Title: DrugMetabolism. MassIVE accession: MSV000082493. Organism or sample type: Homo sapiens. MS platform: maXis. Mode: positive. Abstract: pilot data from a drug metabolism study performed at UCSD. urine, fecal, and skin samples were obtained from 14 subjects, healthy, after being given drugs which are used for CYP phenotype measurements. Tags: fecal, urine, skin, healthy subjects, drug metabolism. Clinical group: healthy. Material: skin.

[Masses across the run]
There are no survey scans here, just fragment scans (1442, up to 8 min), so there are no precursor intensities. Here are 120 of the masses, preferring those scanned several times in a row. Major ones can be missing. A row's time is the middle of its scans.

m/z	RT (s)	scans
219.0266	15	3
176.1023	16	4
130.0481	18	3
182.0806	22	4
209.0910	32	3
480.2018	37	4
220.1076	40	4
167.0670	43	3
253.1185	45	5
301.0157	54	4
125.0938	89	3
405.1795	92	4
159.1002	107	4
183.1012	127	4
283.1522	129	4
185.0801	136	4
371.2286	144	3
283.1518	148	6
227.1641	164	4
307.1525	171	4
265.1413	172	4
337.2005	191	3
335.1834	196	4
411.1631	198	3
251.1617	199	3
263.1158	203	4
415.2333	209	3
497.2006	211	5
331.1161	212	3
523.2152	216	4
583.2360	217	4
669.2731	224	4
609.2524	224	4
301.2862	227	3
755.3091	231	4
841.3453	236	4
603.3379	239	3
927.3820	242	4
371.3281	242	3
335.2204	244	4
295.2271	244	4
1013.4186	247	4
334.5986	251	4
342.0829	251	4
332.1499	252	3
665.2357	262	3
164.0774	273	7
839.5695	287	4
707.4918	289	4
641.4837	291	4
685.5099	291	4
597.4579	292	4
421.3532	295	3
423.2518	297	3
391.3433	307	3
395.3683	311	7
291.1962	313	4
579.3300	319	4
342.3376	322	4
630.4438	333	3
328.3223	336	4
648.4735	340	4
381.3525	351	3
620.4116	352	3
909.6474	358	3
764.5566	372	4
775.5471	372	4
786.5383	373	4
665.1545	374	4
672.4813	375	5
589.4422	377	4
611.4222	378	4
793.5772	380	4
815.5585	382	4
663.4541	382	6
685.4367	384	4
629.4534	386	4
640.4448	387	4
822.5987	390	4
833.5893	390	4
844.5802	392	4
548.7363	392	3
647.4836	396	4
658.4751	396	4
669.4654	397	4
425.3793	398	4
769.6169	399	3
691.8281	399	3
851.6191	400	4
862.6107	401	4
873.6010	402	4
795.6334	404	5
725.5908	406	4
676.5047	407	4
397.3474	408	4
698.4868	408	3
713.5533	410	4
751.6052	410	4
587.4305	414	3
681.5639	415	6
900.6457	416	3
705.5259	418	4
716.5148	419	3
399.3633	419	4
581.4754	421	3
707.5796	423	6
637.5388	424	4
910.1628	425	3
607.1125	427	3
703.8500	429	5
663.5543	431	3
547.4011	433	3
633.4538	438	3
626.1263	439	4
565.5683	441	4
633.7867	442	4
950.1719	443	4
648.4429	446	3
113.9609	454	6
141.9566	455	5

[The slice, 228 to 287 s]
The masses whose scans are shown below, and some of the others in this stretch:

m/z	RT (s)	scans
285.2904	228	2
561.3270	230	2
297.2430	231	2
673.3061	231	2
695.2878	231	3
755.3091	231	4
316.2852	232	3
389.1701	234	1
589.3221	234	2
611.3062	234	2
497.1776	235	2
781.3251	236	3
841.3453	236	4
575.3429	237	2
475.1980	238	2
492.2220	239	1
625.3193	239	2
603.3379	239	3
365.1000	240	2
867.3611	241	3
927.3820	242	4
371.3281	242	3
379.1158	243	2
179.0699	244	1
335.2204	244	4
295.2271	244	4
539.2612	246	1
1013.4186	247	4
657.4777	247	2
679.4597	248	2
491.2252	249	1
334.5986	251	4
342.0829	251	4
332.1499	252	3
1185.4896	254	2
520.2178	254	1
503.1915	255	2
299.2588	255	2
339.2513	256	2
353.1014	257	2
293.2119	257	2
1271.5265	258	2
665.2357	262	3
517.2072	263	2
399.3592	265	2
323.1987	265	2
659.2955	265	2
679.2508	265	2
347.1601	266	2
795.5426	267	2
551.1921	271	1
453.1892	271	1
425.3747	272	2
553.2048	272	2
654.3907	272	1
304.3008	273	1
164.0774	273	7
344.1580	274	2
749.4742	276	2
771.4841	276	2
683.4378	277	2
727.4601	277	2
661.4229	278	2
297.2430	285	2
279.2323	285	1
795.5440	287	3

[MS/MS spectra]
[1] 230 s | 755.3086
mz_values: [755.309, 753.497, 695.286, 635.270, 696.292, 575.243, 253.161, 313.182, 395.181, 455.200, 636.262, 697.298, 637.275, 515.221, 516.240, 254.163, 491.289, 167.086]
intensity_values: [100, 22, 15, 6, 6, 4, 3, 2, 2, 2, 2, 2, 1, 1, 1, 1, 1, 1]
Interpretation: Best ion formula, uncertain: C34H52NaO17+.
Assigned peaks:
- 167.086 C13H11+
- 253.161 C11H25O6+
- 313.182 C13H29O8+
- 455.200 C24H32NaO7+
- 515.221 C26H36NaO9+
- 575.243 C28H40NaO11+
- 695.286 C32H48NaO15+
- 755.309 C34H52NaO17+ (precursor)

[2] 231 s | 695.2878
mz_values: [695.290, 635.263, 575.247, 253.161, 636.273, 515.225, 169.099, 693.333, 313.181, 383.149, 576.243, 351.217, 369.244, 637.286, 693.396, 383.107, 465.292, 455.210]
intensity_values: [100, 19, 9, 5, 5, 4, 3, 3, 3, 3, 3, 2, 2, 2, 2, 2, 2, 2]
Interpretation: Best ion formula, uncertain: C32H48NaO15+. This scan alone may not settle the call.
Assigned peaks:
- 253.161 C11H25O6+
- 313.181 C20H25O3+
- 351.217 C20H31O5+
- 383.107 C19H20NaO7+
- 465.292 C28H42NaO4+
- 515.225 C26H36NaO9+
- 635.263 C30H44NaO13+
- 695.290 C32H48NaO15+ (precursor)

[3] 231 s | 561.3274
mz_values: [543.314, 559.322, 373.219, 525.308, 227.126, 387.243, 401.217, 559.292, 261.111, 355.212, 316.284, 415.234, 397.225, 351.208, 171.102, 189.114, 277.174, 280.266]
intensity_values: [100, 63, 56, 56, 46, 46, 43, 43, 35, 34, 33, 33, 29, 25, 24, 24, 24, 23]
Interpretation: Best ion formula, uncertain: C28H49O11+.
Assigned peaks:
- 171.102 C9H15O3+
- 227.126 C12H19O4+
- 261.111 C15H17O4+
- 355.212 C19H31O6+
- 373.219 C19H33O7+
- 401.217 C20H33O8+
- 415.234 C21H35O8+
- 525.308 C28H45O9+
- 543.314 C28H47O10+

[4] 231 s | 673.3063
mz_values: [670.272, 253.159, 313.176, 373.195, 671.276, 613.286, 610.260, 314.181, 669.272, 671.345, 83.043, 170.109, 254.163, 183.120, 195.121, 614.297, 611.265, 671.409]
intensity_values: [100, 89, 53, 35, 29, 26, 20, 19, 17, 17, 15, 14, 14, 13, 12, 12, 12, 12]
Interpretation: Best ion formula, uncertain: C32H49O15+. This ion alone may not settle the call.
Assigned peaks:
- 195.121 C8H19O5+
- 253.159 C18H21O+
- 313.176 C20H25O3+
- 373.195 C22H29O5+
- 611.265 C30H43O13+
- 613.286 C30H45O13+

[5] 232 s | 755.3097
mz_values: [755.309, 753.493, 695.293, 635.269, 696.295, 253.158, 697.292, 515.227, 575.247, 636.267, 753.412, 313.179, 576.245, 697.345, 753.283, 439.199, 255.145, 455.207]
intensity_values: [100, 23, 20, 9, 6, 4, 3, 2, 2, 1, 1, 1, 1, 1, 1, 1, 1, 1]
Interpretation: Best ion formula, uncertain: C34H52NaO17+.
Assigned peaks:
- 255.145 C10H23O7+
- 755.309 C34H52NaO17+ (precursor)

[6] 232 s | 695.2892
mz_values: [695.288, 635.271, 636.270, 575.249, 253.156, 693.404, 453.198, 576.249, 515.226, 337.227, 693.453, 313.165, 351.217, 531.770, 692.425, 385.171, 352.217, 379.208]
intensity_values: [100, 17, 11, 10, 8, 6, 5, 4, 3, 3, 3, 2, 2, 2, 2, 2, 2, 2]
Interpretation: Best ion formula, uncertain: C32H48NaO15+.
Assigned peaks:
- 313.165 C16H25O6+
- 351.217 C20H31O5+
- 385.171 C15H29O11+
- 453.198 C19H33O12+
- 695.288 C32H48NaO15+ (precursor)

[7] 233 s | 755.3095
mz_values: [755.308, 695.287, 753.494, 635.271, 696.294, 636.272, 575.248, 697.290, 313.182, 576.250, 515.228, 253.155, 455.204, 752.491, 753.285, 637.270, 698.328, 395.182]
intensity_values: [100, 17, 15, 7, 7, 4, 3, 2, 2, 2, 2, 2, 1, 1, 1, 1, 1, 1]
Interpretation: Best ion formula, uncertain: C34H52NaO17+.
Assigned peaks:
- 313.182 C13H29O8+
- 755.308 C34H52NaO17+ (precursor)

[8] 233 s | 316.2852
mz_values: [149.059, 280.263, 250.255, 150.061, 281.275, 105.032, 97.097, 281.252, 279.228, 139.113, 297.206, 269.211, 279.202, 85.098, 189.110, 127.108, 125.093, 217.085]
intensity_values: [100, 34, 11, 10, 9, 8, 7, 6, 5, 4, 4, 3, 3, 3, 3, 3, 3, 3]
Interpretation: Best ion formula, uncertain: C18H38NO3+.

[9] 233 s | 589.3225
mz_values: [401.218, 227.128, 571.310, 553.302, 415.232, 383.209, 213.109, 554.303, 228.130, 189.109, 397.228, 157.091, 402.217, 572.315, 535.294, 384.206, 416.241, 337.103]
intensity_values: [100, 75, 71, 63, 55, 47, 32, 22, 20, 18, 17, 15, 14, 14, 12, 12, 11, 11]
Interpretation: Best ion formula, uncertain: C29H49O12+.
Assigned peaks:
- 189.109 C9H17O4+
- 213.109 C11H17O4+
- 227.128 C12H19O4+
- 401.218 C20H33O8+
- 415.232 C21H35O8+
- 553.302 C29H45O10+
- 571.310 C29H47O11+

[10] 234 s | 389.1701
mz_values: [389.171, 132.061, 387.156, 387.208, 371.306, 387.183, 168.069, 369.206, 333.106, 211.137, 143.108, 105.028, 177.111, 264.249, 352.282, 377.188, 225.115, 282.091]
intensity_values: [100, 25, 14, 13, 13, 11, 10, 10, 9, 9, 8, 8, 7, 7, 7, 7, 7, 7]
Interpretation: Precursor loses C4H8 to 333.106. Low-mass fragments fit 143.108 C8H15O2+. Formula: undetermined. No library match.

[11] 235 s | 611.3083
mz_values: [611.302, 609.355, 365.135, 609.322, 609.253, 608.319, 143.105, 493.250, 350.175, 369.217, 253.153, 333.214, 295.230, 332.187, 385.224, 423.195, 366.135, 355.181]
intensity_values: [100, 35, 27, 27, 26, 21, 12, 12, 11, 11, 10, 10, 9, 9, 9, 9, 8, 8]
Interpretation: Composition C29H48NaO12+; not identified further. This ion alone may not settle the call.

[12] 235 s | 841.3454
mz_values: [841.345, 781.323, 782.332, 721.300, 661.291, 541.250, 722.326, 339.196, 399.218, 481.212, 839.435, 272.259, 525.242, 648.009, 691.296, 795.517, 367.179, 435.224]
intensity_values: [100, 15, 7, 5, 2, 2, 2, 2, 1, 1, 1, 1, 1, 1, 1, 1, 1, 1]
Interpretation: Precursor loses C2H4O2 to 781.323. Formula: undetermined. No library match.

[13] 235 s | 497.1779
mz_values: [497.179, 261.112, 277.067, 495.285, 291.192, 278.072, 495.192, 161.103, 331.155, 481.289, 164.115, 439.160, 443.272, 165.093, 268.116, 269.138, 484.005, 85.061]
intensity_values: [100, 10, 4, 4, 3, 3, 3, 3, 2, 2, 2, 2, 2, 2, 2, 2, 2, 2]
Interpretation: Composition C25H30NaO9+; not identified further. This scan alone may not settle the call.

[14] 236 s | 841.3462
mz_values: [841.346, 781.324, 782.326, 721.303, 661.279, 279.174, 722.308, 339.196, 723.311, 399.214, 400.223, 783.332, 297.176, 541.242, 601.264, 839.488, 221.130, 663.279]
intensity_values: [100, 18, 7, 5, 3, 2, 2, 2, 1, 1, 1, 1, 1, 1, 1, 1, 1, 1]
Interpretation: Precursor loses C2H4O2 to 781.324, C6H12O6 to 661.279. Formula: undetermined. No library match.

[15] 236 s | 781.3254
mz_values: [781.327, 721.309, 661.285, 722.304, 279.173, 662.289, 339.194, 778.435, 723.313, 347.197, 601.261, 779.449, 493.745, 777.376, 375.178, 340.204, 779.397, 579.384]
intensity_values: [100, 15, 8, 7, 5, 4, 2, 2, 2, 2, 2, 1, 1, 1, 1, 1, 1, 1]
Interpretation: Ion C36H54NaO17+, likely [M+Na]+ of C36H54O17; structure open.
Assigned peaks:
- 601.261 C30H42NaO11+
- 781.327 C36H54NaO17+ (precursor)

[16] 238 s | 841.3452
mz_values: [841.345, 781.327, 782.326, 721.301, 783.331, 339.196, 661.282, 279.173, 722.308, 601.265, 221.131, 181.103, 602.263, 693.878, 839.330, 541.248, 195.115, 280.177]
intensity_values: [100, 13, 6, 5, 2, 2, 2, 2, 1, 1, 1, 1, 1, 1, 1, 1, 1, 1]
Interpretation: Precursor loses C2H4O2 to 781.327, C6H12O6 to 661.282. Formula: undetermined. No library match.

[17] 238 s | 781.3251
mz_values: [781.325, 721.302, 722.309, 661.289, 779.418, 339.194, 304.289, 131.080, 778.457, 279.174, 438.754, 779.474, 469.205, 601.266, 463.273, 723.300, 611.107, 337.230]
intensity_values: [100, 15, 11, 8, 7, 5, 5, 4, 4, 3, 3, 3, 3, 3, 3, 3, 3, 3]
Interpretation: Best ion formula, uncertain: C36H54NaO17+.
Assigned peaks:
- 279.174 C20H23O+
- 661.289 C34H45O13+
- 721.302 C34H50NaO15+
- 781.325 C36H54NaO17+ (precursor)

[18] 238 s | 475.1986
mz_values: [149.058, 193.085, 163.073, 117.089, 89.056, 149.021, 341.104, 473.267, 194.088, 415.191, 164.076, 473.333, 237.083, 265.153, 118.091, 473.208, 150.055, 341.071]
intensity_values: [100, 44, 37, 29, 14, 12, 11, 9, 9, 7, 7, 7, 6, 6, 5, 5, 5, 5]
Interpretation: Ion C25H31O9+, likely [M+H]+ of C25H30O9; structure open. Class: Benzene and substituted derivatives. This scan alone may not settle the call.
Assigned peaks:
- 117.089 C6H13O2+
- 149.021 C8H5O3+
- 149.058 C9H9O2+
- 163.073 C10H11O2+
- 193.085 C11H13O3+

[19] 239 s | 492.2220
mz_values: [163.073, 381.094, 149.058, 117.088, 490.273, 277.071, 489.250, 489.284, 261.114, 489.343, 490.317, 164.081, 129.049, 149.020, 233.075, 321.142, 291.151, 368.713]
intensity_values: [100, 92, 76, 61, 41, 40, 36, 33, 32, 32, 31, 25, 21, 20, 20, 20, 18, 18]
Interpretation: Comes out with scan 18, and together they fit one molecule, C25H30O9, as [M+H]+ there and [M+NH4]+ here. That would make the ion C25H34NO9+.

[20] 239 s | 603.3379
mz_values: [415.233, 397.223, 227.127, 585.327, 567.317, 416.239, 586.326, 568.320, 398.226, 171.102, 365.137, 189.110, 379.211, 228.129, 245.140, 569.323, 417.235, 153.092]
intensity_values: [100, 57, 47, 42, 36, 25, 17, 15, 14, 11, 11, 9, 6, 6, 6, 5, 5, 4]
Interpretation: Best ion formula, uncertain: C30H51O12+.
Assigned peaks:
- 153.092 C9H13O2+
- 171.102 C9H15O3+
- 189.110 C9H17O4+
- 227.127 C12H19O4+
- 379.211 C21H31O6+
- 397.223 C21H33O7+
- 415.233 C21H35O8+
- 567.317 C30H47O10+
- 585.327 C30H49O11+

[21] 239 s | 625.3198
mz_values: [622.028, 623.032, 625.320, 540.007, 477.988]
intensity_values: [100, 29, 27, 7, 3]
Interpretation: Best ion formula, uncertain: C30H50NaO12+. This ion alone may not settle the call. Much of the strong signal is not assigned to this ion.

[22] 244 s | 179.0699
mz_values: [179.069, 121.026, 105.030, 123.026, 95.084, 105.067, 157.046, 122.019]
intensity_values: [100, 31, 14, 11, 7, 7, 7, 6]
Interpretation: Best ion formula, uncertain: C10H11O3+.

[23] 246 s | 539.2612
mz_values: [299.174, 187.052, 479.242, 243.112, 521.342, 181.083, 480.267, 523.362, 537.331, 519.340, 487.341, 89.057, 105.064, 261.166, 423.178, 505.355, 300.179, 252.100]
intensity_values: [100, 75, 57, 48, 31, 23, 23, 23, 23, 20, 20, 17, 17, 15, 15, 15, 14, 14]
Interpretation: Precursor loses C2H4O2 to 479.242. Low-mass fragments fit 105.064 C3H9N2O2+. Formula: undetermined. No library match.

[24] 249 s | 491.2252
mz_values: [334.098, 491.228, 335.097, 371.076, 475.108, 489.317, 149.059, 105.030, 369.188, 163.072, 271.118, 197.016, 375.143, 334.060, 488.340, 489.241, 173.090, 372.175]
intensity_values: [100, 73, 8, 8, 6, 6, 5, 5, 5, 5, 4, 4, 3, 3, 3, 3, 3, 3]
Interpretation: Best ion formula, uncertain: C24H36NaO9+. The call may need more than this one scan.
Assigned peaks:
- 105.030 C5H6NaO+
- 149.059 C9H9O2+
- 163.072 C8H12NaO2+
- 491.228 C24H36NaO9+ (precursor)

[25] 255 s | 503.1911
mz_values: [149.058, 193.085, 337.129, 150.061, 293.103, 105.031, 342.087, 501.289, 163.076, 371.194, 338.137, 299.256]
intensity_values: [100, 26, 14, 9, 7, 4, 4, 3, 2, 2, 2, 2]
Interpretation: Ion C26H31O10+, likely [M+H]+ of C26H30O10; structure open. Class: Benzene and substituted derivatives.
Assigned peaks:
- 149.058 C9H9O2+
- 193.085 C11H13O3+
- 293.103 C15H17O6+
- 337.129 C17H21O7+
Ranked candidates for C26H30O10 [M+H]+:
- O=C(CCC(=O)OCCOCCOC(=O)c1ccccc1)OCCOCCOC(=O)c1ccccc1 (in silico) 0.22
- none of these 0.78

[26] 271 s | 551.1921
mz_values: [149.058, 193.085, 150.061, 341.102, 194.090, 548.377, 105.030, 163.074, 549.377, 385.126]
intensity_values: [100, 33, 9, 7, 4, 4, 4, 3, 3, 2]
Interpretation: Ion C30H31O10+, likely [M+H]+ of C30H30O10; structure open. Class: Benzene and substituted derivatives.
Assigned peaks:
- 149.058 C9H9O2+
- 193.085 C11H13O3+
- 341.102 C19H17O6+
Ranked candidates for C30H30O10 [M+H]+:
- O=C(OCCOCCOC(=O)c1ccccc1C(=O)OCCOCCOC(=O)c1ccccc1)c1ccccc1 (in silico) 0.22
- none of these 0.78

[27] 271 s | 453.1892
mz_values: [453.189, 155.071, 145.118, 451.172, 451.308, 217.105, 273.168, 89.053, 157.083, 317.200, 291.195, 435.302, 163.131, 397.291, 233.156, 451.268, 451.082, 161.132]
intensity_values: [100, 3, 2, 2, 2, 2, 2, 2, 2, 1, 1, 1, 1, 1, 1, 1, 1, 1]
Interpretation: Low-mass fragments fit 163.131 C8H19O3+, 161.132 C12H17+. Formula: undetermined. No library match.

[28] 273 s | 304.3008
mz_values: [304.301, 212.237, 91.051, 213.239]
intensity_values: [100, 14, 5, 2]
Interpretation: [M]+ of C21H38N: Benzododecinium, CCCCCCCCCCCC[N+](C)(C)Cc1ccccc1, or an isomer much like it. Class: Benzene and substituted derivatives.
Assigned peaks:
- 212.237 C14H30N+
- 304.301 C21H38N+ (precursor)

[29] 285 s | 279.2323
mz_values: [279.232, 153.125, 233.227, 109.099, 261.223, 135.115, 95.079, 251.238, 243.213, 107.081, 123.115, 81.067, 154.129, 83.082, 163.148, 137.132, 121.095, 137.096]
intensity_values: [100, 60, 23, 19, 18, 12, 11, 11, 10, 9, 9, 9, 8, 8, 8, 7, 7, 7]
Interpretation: Composition C18H31O2+; not identified further.
Assigned peaks:
- 109.099 C8H13+
- 123.115 C9H15+
- 135.115 C10H15+
- 137.096 C9H13O+
- 137.132 C10H17+
- 153.125 C10H17O+
- 163.148 C12H19+
- 233.227 C17H29+
- 251.238 C17H31O+
- 279.232 C18H31O2+ (precursor)

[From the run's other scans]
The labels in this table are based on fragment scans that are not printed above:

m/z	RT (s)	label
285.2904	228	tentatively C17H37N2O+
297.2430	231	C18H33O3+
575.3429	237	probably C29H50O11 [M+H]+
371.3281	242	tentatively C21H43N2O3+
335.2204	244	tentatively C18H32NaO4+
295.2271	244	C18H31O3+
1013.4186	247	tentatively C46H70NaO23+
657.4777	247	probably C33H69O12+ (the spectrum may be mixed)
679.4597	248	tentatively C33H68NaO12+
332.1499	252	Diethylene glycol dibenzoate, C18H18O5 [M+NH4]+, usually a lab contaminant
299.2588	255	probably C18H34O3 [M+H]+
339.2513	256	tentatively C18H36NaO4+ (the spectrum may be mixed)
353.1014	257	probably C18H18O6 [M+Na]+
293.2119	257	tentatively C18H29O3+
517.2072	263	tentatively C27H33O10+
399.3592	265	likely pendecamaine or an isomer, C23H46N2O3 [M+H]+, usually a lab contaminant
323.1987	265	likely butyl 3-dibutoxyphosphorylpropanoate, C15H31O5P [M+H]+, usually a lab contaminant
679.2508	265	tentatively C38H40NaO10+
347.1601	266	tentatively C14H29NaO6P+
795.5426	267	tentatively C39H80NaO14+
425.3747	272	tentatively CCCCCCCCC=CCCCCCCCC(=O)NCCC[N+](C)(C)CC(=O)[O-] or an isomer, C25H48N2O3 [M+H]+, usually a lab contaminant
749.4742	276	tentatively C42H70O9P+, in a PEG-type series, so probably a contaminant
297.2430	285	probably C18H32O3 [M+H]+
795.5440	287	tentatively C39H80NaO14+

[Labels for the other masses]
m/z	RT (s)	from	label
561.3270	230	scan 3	tentatively C28H49O11+
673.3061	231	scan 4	tentatively C32H49O15+
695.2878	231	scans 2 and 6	tentatively C32H48NaO15+
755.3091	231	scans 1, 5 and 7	tentatively C34H52NaO17+
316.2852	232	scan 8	tentatively C18H38NO3+
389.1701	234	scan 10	not assigned
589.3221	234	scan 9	tentatively C29H49O12+
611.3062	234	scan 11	probably C29H48NaO12+
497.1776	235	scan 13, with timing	probably [M+Na]+ of the molecule that gives 475.1980 (C25H30O9)
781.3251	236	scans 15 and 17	probably C36H54O17 [M+Na]+
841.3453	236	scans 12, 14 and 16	not assigned
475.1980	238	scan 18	probably C25H30O9 [M+H]+
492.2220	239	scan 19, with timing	probably [M+NH4]+ of the molecule that gives 475.1980 (C25H30O9)
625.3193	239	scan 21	tentatively C30H50NaO12+ (the spectrum may be mixed)
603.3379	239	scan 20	tentatively C30H51O12+
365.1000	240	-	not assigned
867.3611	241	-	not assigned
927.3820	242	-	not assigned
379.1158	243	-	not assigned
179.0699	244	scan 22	tentatively C10H11O3+
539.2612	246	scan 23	not assigned
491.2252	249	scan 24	tentatively C24H36NaO9+
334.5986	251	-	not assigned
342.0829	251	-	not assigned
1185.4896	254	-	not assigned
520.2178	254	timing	probably [M+NH4]+ of the molecule that gives 503.1915 (C26H30O10)
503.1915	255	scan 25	probably C26H30O10 [M+H]+
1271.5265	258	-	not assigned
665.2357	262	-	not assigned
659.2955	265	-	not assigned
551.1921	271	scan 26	probably C30H30O10 [M+H]+
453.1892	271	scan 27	not assigned
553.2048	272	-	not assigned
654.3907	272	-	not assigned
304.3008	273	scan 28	Benzododecinium or an isomer, C21H38N [M]+, usually a lab contaminant
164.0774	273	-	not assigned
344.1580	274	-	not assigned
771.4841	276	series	probably an ethoxylated polymer, one of a series 44.026 Da apart in neutral mass
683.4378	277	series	probably an ethoxylated polymer, one of a series 44.026 Da apart in neutral mass
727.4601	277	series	probably an ethoxylated polymer, one of a series 44.026 Da apart in neutral mass
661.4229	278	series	probably an ethoxylated polymer, one of a series 44.026 Da apart in neutral mass
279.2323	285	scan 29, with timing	probably [M+H-H2O]+ of the molecule that gives 297.2430 (C18H32O3)

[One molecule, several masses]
- At 238 s, 3 masses probably come from one molecule, C25H30O9: 475.1980 [M+H]+, 497.1776 [M+Na]+ and 492.2220 [M+NH4]+.
- At 255 s, 2 masses probably come from one molecule, C26H30O10: 503.1915 [M+H]+ and 520.2178 [M+NH4]+.
- At 285 s, 2 masses probably come from one molecule, C18H32O3: 297.2430 [M+H]+ and 279.2323 [M+H-H2O]+.